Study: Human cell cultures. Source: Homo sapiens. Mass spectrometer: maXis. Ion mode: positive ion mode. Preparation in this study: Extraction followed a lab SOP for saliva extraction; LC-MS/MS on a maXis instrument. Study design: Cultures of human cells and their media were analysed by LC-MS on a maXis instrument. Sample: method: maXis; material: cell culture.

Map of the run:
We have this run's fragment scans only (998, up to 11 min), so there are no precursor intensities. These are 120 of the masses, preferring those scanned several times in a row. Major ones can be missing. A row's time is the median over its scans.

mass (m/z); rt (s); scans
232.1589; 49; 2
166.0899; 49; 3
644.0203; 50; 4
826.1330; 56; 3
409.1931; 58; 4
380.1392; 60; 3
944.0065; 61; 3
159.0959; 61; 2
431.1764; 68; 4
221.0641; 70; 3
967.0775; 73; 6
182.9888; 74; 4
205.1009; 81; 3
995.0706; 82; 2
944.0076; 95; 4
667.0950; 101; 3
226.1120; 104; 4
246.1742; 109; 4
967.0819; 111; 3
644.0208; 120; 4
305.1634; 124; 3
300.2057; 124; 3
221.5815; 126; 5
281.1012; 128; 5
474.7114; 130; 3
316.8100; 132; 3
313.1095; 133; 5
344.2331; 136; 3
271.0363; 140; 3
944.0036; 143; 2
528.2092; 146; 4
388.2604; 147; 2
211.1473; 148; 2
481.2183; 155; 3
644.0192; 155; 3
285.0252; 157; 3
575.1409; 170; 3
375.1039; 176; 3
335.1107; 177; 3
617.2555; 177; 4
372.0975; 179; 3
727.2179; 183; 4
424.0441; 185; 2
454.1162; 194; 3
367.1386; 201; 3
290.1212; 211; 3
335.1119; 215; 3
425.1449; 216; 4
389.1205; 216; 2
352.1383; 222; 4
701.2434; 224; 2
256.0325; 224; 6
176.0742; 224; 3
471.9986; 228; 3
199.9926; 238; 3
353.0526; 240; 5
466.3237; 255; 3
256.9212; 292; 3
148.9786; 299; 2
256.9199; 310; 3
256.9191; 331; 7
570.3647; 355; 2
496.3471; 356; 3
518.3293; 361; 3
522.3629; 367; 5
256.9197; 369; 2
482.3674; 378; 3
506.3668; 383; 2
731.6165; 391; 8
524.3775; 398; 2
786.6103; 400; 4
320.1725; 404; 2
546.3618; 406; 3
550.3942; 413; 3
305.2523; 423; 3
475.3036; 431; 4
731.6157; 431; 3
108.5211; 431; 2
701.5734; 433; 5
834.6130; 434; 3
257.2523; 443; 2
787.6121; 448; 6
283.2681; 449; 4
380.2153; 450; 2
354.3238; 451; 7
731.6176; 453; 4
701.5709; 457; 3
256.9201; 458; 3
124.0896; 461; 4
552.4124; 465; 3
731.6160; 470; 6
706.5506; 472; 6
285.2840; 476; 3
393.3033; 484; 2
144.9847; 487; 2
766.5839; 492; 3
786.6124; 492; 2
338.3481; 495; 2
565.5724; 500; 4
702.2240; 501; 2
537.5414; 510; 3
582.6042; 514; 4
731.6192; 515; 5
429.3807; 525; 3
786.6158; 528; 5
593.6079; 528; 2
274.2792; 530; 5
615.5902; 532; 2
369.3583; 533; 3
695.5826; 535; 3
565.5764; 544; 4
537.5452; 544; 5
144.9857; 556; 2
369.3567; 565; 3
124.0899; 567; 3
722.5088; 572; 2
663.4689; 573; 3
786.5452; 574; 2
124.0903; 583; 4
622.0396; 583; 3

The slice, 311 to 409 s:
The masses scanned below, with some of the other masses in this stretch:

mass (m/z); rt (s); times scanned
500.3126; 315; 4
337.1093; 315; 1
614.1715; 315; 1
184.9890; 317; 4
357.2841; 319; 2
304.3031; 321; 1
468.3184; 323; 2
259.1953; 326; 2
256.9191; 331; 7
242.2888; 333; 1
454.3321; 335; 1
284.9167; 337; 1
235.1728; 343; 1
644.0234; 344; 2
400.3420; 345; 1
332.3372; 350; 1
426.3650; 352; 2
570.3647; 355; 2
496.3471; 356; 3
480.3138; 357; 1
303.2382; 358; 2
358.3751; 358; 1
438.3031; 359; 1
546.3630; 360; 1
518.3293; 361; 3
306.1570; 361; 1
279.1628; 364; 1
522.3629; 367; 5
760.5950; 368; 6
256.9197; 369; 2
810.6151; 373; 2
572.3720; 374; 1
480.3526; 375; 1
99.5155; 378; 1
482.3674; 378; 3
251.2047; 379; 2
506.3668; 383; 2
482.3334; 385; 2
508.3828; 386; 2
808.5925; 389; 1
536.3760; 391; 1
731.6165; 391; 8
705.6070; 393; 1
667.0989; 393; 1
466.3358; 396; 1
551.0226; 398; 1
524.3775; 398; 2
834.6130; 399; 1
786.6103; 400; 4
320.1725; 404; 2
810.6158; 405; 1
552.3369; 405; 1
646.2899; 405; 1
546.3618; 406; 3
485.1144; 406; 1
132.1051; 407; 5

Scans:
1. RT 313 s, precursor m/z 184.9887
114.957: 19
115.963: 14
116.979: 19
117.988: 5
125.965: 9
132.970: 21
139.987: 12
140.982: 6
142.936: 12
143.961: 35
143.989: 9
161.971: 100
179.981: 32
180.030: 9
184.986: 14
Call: Reads as inorganic or metal-containing ion. Estimated probability 0.80.

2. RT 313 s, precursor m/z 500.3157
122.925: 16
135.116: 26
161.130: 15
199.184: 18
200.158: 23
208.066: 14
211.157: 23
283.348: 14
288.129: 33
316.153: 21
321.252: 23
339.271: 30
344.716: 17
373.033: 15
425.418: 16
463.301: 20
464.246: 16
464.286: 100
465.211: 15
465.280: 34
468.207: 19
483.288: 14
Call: Precursor loses NH3 to 483.288, H2O + NH3 to 465.280.

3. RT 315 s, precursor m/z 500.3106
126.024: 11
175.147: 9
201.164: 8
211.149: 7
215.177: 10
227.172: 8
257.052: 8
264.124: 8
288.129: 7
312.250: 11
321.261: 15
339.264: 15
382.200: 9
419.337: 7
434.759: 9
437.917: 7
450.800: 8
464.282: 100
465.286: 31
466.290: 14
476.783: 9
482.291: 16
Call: Likely formula C26H45NO6S ([M+H]+, ion C26H46NO6S+). Estimated probability 0.90. Class: Steroids and steroid derivatives.
Assigned peaks: 126.024 C2H8NO3S+ | 201.164 C15H21+ | 211.149 C16H19+ | 264.124 C14H18NO4+ | 288.129 C13H22NO4S+ | 464.282 C26H42NO4S+ | 482.291 C26H44NO5S+
Chance of each structure for C26H45NO6S [M+H]+: Taurodeoxycholic acid, CC(CCC(=O)NCCS(=O)(=O)O)C1CCC2C3CCC4CC(O)CCC4(C)C3CC(O)C12C 0.26 | CC(CCC(=O)NCCS(=O)(=O)O)C1CCC2C3C(O)CC4C(O)CCCC4(C)C3CCC12C 0.06 | CC(CCC(=O)NCCS(=O)(=O)O)C1CCC2C1C(C)CC1C2C(O)CC2CC(O)CCC21C 0.04 | something else 0.64

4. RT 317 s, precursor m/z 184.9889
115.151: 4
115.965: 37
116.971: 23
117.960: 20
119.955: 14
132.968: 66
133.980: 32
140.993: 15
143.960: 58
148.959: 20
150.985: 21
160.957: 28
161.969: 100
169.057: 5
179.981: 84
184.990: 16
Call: Reads as inorganic or metal-containing ion. Estimated probability 0.80.

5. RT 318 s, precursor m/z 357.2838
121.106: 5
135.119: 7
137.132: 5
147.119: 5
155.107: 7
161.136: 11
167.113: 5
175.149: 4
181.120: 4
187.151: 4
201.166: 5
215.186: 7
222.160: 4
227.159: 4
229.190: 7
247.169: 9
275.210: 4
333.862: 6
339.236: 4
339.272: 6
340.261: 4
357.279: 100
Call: Best ion formula, uncertain: C24H37O2+.

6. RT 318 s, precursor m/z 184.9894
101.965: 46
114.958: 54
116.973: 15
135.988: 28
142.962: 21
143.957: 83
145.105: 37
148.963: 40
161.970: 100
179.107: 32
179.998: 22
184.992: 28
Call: Reads as inorganic or metal-containing ion. A better scan would help confirm this. Estimated probability 0.77.

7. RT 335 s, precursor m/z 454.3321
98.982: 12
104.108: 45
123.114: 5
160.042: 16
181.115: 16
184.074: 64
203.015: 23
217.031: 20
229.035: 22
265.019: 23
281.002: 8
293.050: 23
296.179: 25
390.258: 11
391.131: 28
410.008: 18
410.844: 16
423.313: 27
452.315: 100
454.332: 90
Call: Fragments with one fitting formula: 104.108 C5H14NO+. Candidate ion formulas, none certain: C22H49NO6P+, score 0.17.

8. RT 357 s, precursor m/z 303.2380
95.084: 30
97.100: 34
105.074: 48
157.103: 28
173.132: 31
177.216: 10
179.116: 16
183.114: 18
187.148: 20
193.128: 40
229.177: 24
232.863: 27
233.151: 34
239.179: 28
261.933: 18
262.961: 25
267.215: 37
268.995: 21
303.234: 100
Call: Precursor loses 2 H2O to 267.215. Fragments with one fitting formula: 97.100 C7H13+. Candidate ion formulas, none certain: C17H35O2S+, score 0.12.

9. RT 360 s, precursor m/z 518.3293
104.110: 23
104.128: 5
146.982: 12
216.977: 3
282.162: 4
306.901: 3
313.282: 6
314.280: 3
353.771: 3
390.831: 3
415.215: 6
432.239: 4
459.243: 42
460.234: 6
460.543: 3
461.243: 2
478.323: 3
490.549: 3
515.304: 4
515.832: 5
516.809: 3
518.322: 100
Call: Best ion formula, uncertain: C24H50NNaO7P+.

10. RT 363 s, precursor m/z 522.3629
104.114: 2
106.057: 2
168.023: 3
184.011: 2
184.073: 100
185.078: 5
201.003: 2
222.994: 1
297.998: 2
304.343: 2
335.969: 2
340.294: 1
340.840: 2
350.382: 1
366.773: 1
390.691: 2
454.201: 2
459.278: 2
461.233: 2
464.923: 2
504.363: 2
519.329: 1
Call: Best ion formula, uncertain: C26H53NO7P+. Estimated probability 0.80. Class: Glycerophospholipids.
Assigned peaks: 184.073 C5H15NO4P+

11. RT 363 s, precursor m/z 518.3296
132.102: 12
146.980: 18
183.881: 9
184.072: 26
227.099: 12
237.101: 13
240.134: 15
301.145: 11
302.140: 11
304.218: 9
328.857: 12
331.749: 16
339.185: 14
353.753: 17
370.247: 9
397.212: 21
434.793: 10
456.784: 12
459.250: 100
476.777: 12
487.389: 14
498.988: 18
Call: Tentatively the lipid LPC 16:0 (C24H50NO7P, [M+Na]+). A better scan would help confirm this. Estimated probability 0.58.
Assigned peaks: 132.102 C6H14NO2+ | 301.145 C11H26O7P+ | 302.140 C10H25NO7P+ | 370.247 C18H38NNaO3P+ | 459.250 C21H41NaO7P+

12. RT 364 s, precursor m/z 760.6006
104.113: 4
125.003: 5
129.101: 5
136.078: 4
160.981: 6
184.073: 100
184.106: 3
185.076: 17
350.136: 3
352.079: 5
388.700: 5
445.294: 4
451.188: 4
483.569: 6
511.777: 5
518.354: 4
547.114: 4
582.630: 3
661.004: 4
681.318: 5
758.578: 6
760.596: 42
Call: Tentatively the lipid SM 36:3;O3 (C41H79N2O7P, [M+NH4]+). A better scan would help confirm this. Estimated probability 0.64.

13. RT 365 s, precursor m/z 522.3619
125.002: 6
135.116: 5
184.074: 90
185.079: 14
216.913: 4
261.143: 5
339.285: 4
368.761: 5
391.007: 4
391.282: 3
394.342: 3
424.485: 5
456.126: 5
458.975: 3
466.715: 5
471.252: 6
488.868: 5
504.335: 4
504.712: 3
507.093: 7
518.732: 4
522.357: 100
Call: The ion is C26H53NO7P+. Estimated probability 0.98. Class: Glycerophospholipids. A better scan would help confirm this.
Assigned peaks: 125.002 C2H6O4P+ | 135.116 C10H15+ | 184.074 C5H15NO4P+ | 522.357 C26H53NO7P+ (precursor)

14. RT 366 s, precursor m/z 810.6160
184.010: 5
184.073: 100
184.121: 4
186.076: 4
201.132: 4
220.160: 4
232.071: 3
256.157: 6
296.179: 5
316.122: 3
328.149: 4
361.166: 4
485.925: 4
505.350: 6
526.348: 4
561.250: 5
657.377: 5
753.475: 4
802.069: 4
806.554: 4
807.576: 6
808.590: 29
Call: Tentatively the lipid PC 38:4 (C46H84NO8P, [M+H]+). A better scan would help confirm this. Estimated probability 0.59.
Assigned peaks: 184.073 C5H15NO4P+ | 256.157 C13H22NO4+

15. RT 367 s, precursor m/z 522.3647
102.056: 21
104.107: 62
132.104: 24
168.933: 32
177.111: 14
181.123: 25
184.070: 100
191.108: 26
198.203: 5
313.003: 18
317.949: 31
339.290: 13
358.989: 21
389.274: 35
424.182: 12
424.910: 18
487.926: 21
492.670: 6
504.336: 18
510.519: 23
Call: The ion is C26H53NO7P+. A better scan would help confirm this.

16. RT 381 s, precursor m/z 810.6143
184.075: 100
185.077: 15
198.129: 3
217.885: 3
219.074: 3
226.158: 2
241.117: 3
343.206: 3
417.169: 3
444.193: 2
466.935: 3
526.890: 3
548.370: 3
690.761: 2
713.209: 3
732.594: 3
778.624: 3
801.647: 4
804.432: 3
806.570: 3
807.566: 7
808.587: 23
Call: Best ion formula, uncertain: C46H85NO8P+. Estimated probability 0.51.

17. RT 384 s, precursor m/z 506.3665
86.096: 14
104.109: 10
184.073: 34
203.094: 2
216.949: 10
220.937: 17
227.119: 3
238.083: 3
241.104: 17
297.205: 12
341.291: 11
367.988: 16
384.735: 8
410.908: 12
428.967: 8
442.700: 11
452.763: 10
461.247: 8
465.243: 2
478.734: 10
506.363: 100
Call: The ion is C26H53NO6P+. A better scan would help confirm this.

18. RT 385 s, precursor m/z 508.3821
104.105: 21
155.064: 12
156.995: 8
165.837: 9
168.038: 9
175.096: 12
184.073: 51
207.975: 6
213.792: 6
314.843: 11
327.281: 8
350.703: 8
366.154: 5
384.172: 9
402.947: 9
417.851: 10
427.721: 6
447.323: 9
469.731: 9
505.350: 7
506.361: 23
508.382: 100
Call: Best ion formula, uncertain: C26H55NO6P+.

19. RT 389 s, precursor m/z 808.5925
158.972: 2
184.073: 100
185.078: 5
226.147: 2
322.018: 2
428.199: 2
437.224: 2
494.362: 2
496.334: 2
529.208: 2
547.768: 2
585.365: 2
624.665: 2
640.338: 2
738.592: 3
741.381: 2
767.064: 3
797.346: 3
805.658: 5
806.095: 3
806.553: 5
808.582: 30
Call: Best ion formula, uncertain: C44H84NNaO8P+. This ion alone may not settle the call. Estimated probability 0.84.

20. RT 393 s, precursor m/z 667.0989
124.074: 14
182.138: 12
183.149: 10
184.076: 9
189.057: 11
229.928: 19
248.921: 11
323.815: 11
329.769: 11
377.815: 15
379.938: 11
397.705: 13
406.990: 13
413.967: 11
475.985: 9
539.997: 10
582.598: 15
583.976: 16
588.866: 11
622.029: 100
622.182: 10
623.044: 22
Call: No confident match or formula.

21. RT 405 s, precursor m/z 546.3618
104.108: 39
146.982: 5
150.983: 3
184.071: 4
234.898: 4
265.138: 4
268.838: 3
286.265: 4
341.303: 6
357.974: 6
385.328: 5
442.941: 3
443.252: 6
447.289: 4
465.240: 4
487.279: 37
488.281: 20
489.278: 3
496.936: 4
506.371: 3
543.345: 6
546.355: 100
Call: Tentatively the lipid LPC 18:0 (C26H54NO7P, [M+Na]+). Estimated probability 0.56.
Assigned peaks: 104.108 C5H14NO+ | 146.982 C2H5NaO4P+ | 341.303 C21H41O3+ | 443.252 C21H41NaO6P+ | 487.279 C23H45NaO7P+ | 488.281 C22H44NNaO7P+ | 546.355 C26H54NNaO7P+ (precursor)

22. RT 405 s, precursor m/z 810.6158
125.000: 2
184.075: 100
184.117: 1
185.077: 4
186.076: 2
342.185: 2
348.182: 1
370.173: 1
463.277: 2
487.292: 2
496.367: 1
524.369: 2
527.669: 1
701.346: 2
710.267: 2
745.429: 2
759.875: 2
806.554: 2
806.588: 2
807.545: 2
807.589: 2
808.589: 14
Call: Best ion formula, uncertain: C46H85NO8P+. Estimated probability 0.51.

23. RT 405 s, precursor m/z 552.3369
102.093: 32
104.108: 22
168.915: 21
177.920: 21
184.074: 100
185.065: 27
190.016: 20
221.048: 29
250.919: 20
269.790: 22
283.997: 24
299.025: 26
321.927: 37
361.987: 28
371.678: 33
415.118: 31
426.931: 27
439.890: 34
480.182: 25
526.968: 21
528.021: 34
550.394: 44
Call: Fragments with one fitting formula: 104.108 C5H14NO+, 102.093 C5H12NO+.

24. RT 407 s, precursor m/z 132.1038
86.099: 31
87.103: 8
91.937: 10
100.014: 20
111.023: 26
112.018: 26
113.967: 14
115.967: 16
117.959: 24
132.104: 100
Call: The ion is C6H14NO2+. A better scan would help confirm this.

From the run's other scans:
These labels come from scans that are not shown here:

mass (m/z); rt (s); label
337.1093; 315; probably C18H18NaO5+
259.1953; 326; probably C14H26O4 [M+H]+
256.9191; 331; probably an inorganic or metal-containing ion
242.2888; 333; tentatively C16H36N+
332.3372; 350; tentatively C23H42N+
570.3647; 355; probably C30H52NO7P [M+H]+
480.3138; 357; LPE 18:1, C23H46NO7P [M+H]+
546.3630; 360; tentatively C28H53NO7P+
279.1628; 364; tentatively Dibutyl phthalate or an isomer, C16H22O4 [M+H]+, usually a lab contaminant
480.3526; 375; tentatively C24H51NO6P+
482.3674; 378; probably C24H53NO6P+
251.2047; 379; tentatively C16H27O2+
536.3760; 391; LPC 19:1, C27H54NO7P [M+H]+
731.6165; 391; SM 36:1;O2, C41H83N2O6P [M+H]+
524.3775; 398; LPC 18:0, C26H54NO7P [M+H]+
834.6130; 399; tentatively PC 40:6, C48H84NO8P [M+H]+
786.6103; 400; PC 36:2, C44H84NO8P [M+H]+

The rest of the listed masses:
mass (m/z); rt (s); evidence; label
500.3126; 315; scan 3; probably C26H45NO6S [M+H]+
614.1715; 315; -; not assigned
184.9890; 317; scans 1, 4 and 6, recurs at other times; probably an inorganic or metal-containing ion (perhaps background, or a peak's tail)
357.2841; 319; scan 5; tentatively C24H37O2+
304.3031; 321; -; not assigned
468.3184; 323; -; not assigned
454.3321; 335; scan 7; not assigned
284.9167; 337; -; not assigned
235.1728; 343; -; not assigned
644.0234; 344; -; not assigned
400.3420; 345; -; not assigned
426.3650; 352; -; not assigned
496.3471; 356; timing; probably [M+H]+ of the molecule that gives 518.3293 (tentatively LPC 16:0)
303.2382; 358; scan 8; not assigned
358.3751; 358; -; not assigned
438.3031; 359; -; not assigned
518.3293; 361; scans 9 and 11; tentatively LPC 16:0, C24H50NO7P [M+Na]+
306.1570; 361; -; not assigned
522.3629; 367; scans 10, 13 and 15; tentatively C26H53NO7P+
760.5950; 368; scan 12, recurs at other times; tentatively SM 36:3;O3, C41H79N2O7P [M+NH4]+ (perhaps background, or a peak's tail)
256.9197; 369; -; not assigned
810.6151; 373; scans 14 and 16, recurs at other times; tentatively PC 38:4, C46H84NO8P [M+H]+ (perhaps background, or a peak's tail)
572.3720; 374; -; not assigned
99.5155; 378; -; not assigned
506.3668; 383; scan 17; probably C26H53NO6P+
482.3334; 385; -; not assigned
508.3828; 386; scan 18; tentatively C26H55NO6P+
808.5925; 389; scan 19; tentatively C44H84NNaO8P+
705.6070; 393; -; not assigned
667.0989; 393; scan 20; not assigned
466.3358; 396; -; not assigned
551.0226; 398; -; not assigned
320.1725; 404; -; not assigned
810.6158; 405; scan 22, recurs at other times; tentatively C46H85NO8P+ (perhaps background, or a peak's tail)
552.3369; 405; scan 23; not assigned
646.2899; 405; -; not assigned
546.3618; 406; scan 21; tentatively LPC 18:0, C26H54NO7P [M+Na]+
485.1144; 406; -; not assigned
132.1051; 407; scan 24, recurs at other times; probably C6H14NO2+ (perhaps background, or a peak's tail)

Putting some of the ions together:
- At 361 s, 2 masses probably come from one molecule, tentatively LPC 16:0 (C24H50NO7P): 518.3293 [M+Na]+ and 496.3471 [M+H]+.